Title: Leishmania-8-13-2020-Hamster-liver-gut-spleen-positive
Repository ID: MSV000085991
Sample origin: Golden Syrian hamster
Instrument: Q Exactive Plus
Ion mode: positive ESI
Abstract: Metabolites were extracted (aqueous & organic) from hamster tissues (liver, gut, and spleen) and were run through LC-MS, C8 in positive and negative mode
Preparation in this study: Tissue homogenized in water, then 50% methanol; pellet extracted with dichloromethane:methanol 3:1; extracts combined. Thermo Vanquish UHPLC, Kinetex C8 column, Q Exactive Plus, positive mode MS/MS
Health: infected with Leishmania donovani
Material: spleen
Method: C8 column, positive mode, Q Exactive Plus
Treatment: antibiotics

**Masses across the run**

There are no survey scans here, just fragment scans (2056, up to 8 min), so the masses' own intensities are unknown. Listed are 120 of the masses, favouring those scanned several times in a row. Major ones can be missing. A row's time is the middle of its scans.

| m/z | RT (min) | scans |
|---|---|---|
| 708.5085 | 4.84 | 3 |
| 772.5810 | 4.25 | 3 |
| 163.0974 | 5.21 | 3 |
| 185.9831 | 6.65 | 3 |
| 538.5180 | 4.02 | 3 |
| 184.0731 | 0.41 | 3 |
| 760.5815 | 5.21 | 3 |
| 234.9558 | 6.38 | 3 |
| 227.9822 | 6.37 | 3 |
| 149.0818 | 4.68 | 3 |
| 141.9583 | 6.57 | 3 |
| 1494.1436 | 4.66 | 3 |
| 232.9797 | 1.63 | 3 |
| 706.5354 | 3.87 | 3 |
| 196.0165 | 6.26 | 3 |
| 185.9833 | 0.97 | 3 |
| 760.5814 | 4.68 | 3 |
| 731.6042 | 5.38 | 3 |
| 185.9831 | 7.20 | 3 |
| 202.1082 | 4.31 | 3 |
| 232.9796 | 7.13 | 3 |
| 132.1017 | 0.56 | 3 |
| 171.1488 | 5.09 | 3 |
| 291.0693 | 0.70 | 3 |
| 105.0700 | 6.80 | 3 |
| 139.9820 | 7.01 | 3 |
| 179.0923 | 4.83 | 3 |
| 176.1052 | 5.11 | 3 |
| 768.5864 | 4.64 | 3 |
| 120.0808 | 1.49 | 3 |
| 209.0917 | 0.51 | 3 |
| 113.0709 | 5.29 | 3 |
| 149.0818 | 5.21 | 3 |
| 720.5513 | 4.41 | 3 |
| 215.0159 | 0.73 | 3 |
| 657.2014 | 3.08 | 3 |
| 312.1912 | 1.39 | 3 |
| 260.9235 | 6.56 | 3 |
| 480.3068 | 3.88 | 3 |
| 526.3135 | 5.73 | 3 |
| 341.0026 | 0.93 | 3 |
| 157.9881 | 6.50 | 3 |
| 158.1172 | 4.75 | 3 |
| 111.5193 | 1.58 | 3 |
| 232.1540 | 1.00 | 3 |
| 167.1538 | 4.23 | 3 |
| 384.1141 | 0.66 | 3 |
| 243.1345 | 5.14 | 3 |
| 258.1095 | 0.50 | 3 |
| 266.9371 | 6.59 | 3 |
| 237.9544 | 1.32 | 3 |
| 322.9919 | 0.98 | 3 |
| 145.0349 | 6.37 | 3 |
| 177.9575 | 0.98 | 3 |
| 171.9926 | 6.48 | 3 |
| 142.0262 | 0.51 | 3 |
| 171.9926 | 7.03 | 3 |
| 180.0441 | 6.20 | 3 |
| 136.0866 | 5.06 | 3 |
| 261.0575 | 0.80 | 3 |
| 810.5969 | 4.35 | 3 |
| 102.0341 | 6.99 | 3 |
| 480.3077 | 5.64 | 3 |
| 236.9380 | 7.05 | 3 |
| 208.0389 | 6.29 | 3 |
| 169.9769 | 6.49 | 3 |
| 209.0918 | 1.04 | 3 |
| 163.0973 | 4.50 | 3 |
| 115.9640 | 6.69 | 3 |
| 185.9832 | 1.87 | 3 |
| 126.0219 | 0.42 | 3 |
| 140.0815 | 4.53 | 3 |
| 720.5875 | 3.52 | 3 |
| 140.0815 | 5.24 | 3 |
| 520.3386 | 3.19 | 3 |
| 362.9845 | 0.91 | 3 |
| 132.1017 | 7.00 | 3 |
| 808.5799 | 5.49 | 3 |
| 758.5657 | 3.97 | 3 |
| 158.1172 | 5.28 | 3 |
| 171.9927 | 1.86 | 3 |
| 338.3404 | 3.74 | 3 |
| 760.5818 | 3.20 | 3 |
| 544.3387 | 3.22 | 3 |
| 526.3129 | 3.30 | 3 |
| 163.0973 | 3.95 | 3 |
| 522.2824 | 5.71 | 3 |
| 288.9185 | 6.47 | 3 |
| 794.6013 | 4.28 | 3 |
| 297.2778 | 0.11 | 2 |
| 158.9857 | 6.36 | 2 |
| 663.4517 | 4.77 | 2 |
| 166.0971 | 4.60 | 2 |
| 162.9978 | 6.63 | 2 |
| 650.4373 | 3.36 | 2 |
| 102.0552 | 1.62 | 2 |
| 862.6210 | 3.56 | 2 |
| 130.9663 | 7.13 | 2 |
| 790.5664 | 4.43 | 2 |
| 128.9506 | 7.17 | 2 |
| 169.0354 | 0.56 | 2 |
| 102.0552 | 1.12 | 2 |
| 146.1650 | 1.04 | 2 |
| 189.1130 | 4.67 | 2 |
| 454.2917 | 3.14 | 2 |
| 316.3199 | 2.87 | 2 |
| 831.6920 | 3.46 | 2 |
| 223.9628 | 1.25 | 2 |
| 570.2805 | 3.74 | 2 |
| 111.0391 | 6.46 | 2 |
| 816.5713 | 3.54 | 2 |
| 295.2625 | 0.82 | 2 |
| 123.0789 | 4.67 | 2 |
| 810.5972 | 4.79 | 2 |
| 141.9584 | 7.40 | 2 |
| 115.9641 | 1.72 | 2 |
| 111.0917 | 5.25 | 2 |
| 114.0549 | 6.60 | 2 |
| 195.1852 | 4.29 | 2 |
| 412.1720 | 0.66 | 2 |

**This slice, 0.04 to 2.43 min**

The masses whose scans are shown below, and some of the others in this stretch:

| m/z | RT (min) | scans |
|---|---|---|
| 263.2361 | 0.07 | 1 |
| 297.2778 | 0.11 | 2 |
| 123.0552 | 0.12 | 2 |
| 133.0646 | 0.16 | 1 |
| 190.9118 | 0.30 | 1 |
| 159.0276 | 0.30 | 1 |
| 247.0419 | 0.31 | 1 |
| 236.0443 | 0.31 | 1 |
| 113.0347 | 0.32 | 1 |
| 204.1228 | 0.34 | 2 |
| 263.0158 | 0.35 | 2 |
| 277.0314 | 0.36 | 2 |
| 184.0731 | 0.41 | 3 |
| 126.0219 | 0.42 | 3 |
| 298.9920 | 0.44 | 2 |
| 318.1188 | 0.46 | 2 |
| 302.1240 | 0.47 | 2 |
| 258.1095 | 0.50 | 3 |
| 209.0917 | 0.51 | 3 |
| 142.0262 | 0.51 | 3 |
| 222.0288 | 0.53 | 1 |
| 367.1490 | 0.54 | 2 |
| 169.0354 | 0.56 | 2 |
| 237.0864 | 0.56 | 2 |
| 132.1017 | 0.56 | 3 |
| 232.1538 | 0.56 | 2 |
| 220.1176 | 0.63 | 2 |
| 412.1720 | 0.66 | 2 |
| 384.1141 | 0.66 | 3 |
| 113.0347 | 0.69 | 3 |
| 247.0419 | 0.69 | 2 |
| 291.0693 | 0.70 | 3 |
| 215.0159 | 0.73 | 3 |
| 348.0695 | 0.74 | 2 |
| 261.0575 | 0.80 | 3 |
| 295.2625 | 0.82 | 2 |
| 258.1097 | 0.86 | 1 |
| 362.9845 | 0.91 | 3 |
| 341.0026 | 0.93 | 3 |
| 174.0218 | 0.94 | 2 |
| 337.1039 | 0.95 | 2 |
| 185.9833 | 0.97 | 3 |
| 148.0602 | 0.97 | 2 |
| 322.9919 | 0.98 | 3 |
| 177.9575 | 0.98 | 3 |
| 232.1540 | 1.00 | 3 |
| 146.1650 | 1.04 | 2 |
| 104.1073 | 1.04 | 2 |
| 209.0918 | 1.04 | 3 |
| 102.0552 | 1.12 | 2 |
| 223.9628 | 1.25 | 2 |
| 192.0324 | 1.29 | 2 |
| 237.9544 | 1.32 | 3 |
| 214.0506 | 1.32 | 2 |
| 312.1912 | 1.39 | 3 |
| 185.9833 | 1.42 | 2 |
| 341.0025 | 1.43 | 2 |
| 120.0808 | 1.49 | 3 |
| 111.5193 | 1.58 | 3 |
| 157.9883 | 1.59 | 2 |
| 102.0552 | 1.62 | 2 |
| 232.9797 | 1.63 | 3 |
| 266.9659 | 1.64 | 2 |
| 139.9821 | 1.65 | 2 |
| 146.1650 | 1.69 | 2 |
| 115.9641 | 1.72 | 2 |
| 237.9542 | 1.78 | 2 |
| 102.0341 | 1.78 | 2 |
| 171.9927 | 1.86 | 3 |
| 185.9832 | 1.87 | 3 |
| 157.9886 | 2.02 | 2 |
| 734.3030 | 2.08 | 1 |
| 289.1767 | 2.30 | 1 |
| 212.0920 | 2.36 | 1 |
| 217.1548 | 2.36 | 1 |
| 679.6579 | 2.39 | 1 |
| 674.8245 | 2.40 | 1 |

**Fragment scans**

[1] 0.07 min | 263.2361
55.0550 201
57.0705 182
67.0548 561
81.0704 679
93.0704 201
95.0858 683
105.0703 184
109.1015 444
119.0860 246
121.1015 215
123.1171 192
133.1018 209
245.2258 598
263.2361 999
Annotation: Ion formula C18H31O+; adduct and structure open. Likely class: Fatty Acyls.
Peaks: 55.0550: C4H7+ | 57.0705: C4H9+ | 67.0548: C5H7+ | 81.0704: C6H9+ | 93.0704: C7H9+ | 95.0858: C7H11+ | 105.0703: C8H9+ | 109.1015: C8H13+ | 119.0860: C9H11+ | 121.1015: C9H13+ | 123.1171: C9H15+ | 133.1018: C10H13+ | 245.2258: C18H29+ loss of H2O | 263.2361: C18H31O+ precursor

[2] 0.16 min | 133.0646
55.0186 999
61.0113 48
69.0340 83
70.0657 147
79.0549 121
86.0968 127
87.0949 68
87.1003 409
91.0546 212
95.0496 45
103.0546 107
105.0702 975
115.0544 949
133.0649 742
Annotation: cinnamaldehyde, C9H8O, [M+H]+, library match (level 2). SMILES c1ccc(C=CC=O)cc1 A positional isomer or stereoisomer could give the same spectrum. Compound class: Cinnamaldehydes.
Peaks: 55.0186: C3H3O+ loss of C6H6 | 79.0549: C6H7+ loss of C3H2O | 91.0546: C7H7+ benzyl/tropylium | 95.0496: C6H7O+ loss of C3H2 | 103.0546: C8H7+ loss of CH2O | 105.0702: C8H9+ loss of CO | 115.0544: C9H7+ loss of H2O | 133.0649: C9H9O+ precursor

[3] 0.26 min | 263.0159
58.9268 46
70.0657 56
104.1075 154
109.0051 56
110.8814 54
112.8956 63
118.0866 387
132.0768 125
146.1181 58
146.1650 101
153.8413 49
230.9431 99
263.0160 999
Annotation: Likely inorganic or metal-containing ion. A better scan would help confirm this.

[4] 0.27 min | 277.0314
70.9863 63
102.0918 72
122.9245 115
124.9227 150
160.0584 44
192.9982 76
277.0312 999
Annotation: Likely inorganic or metal-containing ion.

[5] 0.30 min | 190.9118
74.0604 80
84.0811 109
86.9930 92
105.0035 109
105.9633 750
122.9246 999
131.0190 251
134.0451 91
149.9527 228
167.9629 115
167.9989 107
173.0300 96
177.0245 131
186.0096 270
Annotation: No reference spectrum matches. No confident formula.

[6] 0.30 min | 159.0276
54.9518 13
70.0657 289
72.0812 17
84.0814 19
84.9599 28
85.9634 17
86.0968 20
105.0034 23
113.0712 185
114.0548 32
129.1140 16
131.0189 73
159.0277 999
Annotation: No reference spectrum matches. No confident formula.

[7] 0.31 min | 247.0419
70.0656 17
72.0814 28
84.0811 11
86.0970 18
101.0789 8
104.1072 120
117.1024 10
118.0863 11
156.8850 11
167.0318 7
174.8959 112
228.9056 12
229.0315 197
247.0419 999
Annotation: Best ion formula, uncertain: C7H12NaO8+.

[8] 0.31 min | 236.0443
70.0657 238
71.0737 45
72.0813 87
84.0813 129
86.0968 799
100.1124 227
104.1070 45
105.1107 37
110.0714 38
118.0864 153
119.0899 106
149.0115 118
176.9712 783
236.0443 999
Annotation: Ion formula C6H16KNO4P+; adduct and structure open. This ion alone may not settle the call.
Peaks: 70.0657: C4H8N+ | 72.0813: C4H10N+ | 84.0813: C5H10N+ | 86.0968: C5H12N+ | 100.1124: C6H14N+ | 104.1070: C5H14NO+ | 176.9712: C3H7KO4P+ loss of C3H9N | 236.0443: C6H16KNO4P+ precursor

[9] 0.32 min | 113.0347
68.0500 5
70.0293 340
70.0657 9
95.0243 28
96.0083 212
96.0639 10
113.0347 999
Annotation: Tentatively Uracil, O=c1cc[nH]c(=O)[nH]1 (C4H4N2O2, [M+H]+). Likely class: Diazines.
Peaks: 70.0293: C3H4NO+ loss of HNCO | 95.0243: C4H3N2O+ loss of H2O | 96.0083: C4H2NO2+ loss of NH3 | 113.0347: C4H5N2O2+ precursor
Structure candidates for C4H4N2O2 [M+H]+, most likely first: Uracil, O=c1cc[nH]c(=O)[nH]1, p=61% | other, p=39%

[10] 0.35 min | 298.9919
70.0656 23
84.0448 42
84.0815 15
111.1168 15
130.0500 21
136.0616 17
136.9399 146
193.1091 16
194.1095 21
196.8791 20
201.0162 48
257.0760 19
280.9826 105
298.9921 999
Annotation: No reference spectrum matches. No confident formula. Neutral losses: H2O to 280.9826, H3PO4 to 201.0162, C6H10O5 to 136.9399. Fragments with one fitting formula: 84.0815 C5H10N+, 84.0448 C4H6NO+, 70.0656 C4H8N+.

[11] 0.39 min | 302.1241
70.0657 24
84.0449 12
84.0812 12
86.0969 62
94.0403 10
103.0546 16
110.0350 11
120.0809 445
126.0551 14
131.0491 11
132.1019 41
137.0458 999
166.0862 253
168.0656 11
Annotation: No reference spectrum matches. Candidate ion formulas, none certain: C14H24NO2S2+, score 0.13. Fragments with one fitting formula: 120.0809 C8H10N+, 86.0969 C5H12N+.

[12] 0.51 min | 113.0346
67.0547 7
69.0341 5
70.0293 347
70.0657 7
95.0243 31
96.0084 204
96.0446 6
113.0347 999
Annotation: Tentatively Uracil, O=c1cc[nH]c(=O)[nH]1 (C4H4N2O2, [M+H]+). Likely class: Diazines.
Peaks: 70.0293: C3H4NO+ loss of HNCO | 95.0243: C4H3N2O+ loss of H2O | 96.0084: C4H2NO2+ loss of NH3 | 113.0347: C4H5N2O2+ precursor
Structure candidates for C4H4N2O2 [M+H]+, most likely first: Uracil, O=c1cc[nH]c(=O)[nH]1, p=61% | other, p=39%

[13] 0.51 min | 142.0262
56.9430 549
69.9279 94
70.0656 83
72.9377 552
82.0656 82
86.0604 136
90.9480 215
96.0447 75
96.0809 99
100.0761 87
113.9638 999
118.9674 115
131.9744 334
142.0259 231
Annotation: Likely inorganic or metal-containing ion.

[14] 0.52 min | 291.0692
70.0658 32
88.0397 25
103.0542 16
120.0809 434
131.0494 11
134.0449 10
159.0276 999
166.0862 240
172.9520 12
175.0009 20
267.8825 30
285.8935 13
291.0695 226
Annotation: Likely Inosine, O=c1nc[nH]c2c1ncn2C1OC(CO)C(O)C1O (C10H12N4O5, [M+Na]+). Likely class: Purine nucleosides.
Peaks: 120.0809: C8H10N+ | 159.0276: C5H4N4NaO+ | 166.0862: C9H12NO2+ | 291.0695: C10H12N4NaO5+ precursor
Structure candidates for C10H12N4O5 [M+Na]+, most likely first: Inosine, O=c1nc[nH]c2c1ncn2C1OC(CO)C(O)C1O, p=83% | other, p=17%

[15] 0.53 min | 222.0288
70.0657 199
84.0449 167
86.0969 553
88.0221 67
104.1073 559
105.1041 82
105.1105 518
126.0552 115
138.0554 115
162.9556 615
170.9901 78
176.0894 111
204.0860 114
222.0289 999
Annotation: Ion formula C5H14KNO4P+; adduct and structure open. This ion alone may not settle the call.
Peaks: 70.0657: C4H8N+ | 84.0449: C4H6NO+ | 86.0969: C5H12N+ | 104.1073: C5H14NO+ | 162.9556: C2H5KO4P+ loss of C3H9N | 222.0289: C5H14KNO4P+ precursor

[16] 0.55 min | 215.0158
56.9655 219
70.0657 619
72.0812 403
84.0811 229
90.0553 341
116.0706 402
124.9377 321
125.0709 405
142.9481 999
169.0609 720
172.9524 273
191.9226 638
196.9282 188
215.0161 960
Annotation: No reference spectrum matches. No confident formula.

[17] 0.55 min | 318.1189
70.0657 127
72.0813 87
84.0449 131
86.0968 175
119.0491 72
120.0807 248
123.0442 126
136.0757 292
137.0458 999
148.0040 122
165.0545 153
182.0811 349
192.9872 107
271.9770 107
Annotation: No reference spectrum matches. No confident formula. Fragments with one fitting formula: 123.0442 C7H7O2+, 120.0807 C8H10N+, 86.0968 C5H12N+, 84.0449 C4H6NO+, 72.0813 C4H10N+, 70.0657 C4H8N+.

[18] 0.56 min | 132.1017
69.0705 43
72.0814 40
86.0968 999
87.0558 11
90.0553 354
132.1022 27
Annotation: Tentatively Leucine, CC(C)CC(N)C(=O)O or a related isomer (C6H13NO2, [M+H]+). Likely class: Carboxylic acids and derivatives.
Peaks: 69.0705: C5H9+ loss of CH5NO2 | 86.0968: C5H12N+ loss of CH2O2 | 90.0553: C3H8NO2+ loss of C3H6 | 132.1022: C6H14NO2+ precursor

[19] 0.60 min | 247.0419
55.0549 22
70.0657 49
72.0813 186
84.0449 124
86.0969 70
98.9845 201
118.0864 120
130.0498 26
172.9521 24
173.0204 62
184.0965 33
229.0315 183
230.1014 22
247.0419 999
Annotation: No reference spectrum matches. No confident formula. Neutral losses: H2O to 229.0315.

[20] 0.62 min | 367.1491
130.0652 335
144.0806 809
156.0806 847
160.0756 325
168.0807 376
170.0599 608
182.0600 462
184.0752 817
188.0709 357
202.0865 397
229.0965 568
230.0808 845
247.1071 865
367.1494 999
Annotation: The ion at 184.0752 would be the monomer if this is a proton-bound dimer. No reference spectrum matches. Candidate ion formulas, none certain: C17H23N2O7+, score 0.89. Top candidate: [M+H]+ of C17H22N2O7. Under C17H23N2O7+: peaks explained: 247.1071 C13H15N2O3+, 230.0808 C13H12NO3+, 202.0865 C12H12NO2+, 188.0709 C11H10NO2+, 184.0752 C12H10NO+, 182.0600 C12H8NO+, 170.0599 C11H8NO+, 168.0807 C12H10N+, 160.0756 C10H10NO+, 156.0806 C11H10N+, 144.0806 C10H10N+, 130.0652 C9H8N+.

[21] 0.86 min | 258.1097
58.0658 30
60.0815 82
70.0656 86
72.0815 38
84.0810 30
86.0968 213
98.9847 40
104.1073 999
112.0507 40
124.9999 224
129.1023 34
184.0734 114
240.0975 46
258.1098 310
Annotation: Putatively Glycero-3-phosphocholine (C8H20NO6P, [M+H]+): O(CC[N+](C)(C)C)P(=O)([O-])OCC(O)CO Isomers are not excluded. Class: Lipids and lipid-like molecules > Glycerophospholipids.
Peaks: 58.0658: C3H8N+ | 60.0815: C3H10N+ | 86.0968: C5H12N+ | 98.9847: H4O4P+ | 104.1073: C5H14NO+ | 124.9999: C2H6O4P+ | 184.0734: C5H15NO4P+ loss of C3H6O2 | 258.1098: C8H21NO6P+ precursor

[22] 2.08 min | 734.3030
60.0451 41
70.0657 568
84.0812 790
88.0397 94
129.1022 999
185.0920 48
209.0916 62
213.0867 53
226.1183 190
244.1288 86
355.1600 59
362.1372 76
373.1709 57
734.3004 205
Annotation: Ion formula C29H48N7O13S+; adduct and structure open. Likely class: Polypeptides.
Peaks: 60.0451: C2H6NO+ | 70.0657: C4H8N+ | 84.0812: C5H10N+ | 88.0397: C3H6NO2+ | 129.1022: C6H13N2O+ | 185.0920: C8H13N2O3+ | 213.0867: C9H13N2O4+ | 226.1183: C10H16N3O3+ | 734.3004: C29H48N7O13S+ precursor

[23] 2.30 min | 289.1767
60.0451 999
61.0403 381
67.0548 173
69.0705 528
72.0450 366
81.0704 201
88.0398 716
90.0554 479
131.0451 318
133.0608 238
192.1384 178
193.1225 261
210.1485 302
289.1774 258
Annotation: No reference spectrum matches. No confident formula. Fragments with one fitting formula: 90.0554 C3H8NO2+, 88.0398 C3H6NO2+, 81.0704 C6H9+, 72.0450 C3H6NO+, 69.0705 C5H9+, 67.0548 C5H7+, 60.0451 C2H6NO+.

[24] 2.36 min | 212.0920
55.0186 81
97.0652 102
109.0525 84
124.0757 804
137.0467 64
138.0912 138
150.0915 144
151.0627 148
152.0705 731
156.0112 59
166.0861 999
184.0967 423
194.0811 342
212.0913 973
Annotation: C10H14NO4+; most likely C10H13NO4 as [M+H]+. No structure assigned.
Peaks: 55.0186: C3H3O+ | 97.0652: C6H9O+ | 124.0757: C7H10NO+ loss of C3H4O3 | 138.0912: C8H12NO+ loss of C2H2O3 | 150.0915: C9H12NO+ loss of CH2O3 | 151.0627: C8H9NO2+• | 152.0705: C8H10NO2+ loss of C2H4O2 | 166.0861: C9H12NO2+ loss of CH2O2 | 184.0967: C9H14NO3+ loss of CO | 194.0811: C10H12NO3+ loss of H2O | 212.0913: C10H14NO4+ precursor

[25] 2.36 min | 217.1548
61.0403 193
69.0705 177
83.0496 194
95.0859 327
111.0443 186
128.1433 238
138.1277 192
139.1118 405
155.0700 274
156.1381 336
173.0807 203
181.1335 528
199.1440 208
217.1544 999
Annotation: Best ion formula, uncertain: C10H21N2O3+.
Peaks: 69.0705: C5H9+ | 83.0496: C5H7O+ | 95.0859: C7H11+ | 111.0443: C6H7O2+ | 128.1433: C8H18N+ loss of C2H3NO3 | 138.1277: C9H16N+ loss of CH5NO3 | 139.1118: C9H15O+ loss of CH6N2O2 | 156.1381: C9H18NO+ loss of CH3NO2 | 181.1335: C10H17N2O+ loss of 2 H2O | 199.1440: C10H19N2O2+ loss of H2O | 217.1544: C10H21N2O3+ precursor

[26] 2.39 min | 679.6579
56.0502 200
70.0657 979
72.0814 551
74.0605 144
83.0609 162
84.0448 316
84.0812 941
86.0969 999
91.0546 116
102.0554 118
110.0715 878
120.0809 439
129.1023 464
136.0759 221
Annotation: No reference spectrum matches. No confident formula. Fragments with one fitting formula: 120.0809 C8H10N+, 110.0715 C5H8N3+, 102.0554 C4H8NO2+, 91.0546 C7H7+, 86.0969 C5H12N+, 84.0812 C5H10N+, 84.0448 C4H6NO+, 83.0609 C4H7N2+, 74.0605 C3H8NO+, 72.0814 C4H10N+, 70.0657 C4H8N+, 56.0502 C3H6N+.

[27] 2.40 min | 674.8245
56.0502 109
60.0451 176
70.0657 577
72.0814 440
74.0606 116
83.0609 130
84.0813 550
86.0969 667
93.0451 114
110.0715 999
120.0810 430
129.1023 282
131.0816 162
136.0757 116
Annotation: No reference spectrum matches. No confident formula. Fragments with one fitting formula: 131.0816 C5H11N2O2+, 120.0810 C8H10N+, 110.0715 C5H8N3+, 93.0451 C5H5N2+, 86.0969 C5H12N+, 84.0813 C5H10N+, 83.0609 C4H7N2+, 74.0606 C3H8NO+, 72.0814 C4H10N+, 70.0657 C4H8N+, 60.0451 C2H6NO+, 56.0502 C3H6N+.

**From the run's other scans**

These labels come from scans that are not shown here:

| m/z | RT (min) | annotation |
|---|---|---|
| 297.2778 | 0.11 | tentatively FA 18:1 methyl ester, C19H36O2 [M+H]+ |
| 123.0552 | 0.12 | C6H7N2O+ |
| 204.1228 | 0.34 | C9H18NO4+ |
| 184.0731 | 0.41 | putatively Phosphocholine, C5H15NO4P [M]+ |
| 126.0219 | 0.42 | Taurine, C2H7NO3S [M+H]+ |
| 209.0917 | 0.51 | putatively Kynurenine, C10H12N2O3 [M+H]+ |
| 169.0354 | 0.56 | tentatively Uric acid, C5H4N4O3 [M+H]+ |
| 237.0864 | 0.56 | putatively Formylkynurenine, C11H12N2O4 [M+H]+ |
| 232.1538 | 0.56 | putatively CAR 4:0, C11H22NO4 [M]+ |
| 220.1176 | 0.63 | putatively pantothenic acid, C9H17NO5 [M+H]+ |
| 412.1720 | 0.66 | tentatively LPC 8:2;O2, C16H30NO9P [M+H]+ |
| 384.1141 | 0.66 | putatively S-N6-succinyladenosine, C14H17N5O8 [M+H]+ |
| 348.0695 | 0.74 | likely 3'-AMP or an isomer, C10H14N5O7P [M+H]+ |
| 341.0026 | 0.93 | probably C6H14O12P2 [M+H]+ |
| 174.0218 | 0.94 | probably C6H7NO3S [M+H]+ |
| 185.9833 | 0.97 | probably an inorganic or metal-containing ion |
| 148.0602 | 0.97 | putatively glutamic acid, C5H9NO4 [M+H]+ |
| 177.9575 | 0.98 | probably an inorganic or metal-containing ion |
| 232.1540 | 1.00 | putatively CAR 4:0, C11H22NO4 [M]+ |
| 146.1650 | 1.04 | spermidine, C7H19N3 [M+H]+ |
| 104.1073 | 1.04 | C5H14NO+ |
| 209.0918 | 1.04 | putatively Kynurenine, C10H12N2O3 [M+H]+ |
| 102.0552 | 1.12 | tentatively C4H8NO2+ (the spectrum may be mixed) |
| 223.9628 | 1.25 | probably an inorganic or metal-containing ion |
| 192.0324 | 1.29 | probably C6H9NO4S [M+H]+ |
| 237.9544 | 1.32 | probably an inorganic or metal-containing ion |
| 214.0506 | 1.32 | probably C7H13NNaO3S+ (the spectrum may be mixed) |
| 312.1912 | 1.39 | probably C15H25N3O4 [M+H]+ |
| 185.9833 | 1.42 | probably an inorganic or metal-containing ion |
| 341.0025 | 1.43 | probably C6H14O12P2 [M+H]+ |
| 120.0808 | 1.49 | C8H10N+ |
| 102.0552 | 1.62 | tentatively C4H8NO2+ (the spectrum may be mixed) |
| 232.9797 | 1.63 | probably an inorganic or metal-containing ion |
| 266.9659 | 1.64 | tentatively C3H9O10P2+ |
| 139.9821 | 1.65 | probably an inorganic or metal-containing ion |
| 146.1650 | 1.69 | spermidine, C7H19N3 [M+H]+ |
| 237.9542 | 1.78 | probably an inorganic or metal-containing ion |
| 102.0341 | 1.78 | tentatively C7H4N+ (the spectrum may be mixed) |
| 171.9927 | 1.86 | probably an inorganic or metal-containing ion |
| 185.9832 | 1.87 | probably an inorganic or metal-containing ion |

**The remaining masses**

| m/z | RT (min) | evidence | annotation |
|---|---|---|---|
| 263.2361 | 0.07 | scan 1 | C18H31O+ |
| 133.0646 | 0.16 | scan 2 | putatively cinnamaldehyde, C9H8O [M+H]+ |
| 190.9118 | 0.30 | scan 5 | unassigned |
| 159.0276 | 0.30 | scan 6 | unassigned |
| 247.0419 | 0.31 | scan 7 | tentatively C7H12NaO8+ |
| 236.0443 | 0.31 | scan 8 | probably C6H16KNO4P+ |
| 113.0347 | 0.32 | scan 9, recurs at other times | tentatively Uracil, C4H4N2O2 [M+H]+ (perhaps background, or a peak's tail) |
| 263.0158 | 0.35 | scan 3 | probably an inorganic or metal-containing ion |
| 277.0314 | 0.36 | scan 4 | probably an inorganic or metal-containing ion |
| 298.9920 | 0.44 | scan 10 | unassigned |
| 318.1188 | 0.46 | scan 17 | unassigned |
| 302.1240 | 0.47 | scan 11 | unassigned |
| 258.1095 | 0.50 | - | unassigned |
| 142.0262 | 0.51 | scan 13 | probably an inorganic or metal-containing ion |
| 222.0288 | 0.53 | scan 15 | probably C5H14KNO4P+ |
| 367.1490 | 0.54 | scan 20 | unassigned |
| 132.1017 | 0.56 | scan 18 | tentatively Leucine or an isomer, C6H13NO2 [M+H]+ |
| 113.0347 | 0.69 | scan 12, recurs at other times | tentatively Uracil, C4H4N2O2 [M+H]+ (perhaps background, or a peak's tail) |
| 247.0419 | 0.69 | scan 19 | unassigned |
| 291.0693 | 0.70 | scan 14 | likely Inosine, C10H12N4O5 [M+Na]+ |
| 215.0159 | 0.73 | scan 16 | unassigned |
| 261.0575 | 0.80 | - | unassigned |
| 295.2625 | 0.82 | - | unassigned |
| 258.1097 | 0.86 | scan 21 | putatively Glycero-3-phosphocholine, C8H20NO6P [M+H]+ |
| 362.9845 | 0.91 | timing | probably [M+Na]+ of the molecule that gives 341.0026 (C6H14O12P2) |
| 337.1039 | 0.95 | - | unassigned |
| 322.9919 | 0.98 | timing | probably [M+H-H2O]+ of the molecule that gives 341.0026 (C6H14O12P2) |
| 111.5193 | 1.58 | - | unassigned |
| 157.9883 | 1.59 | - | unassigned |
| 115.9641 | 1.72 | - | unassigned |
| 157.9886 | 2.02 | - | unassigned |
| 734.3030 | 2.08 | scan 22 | C29H48N7O13S+ |
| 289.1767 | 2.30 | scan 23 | unassigned |
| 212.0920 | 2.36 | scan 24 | probably C10H13NO4 [M+H]+ |
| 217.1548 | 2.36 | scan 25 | tentatively C10H21N2O3+ |
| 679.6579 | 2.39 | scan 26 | unassigned |
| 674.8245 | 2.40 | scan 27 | unassigned |

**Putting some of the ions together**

- At 0.93 min, 3 masses probably come from one molecule, C6H14O12P2: 341.0026 [M+H]+, 362.9845 [M+Na]+ and 322.9919 [M+H-H2O]+.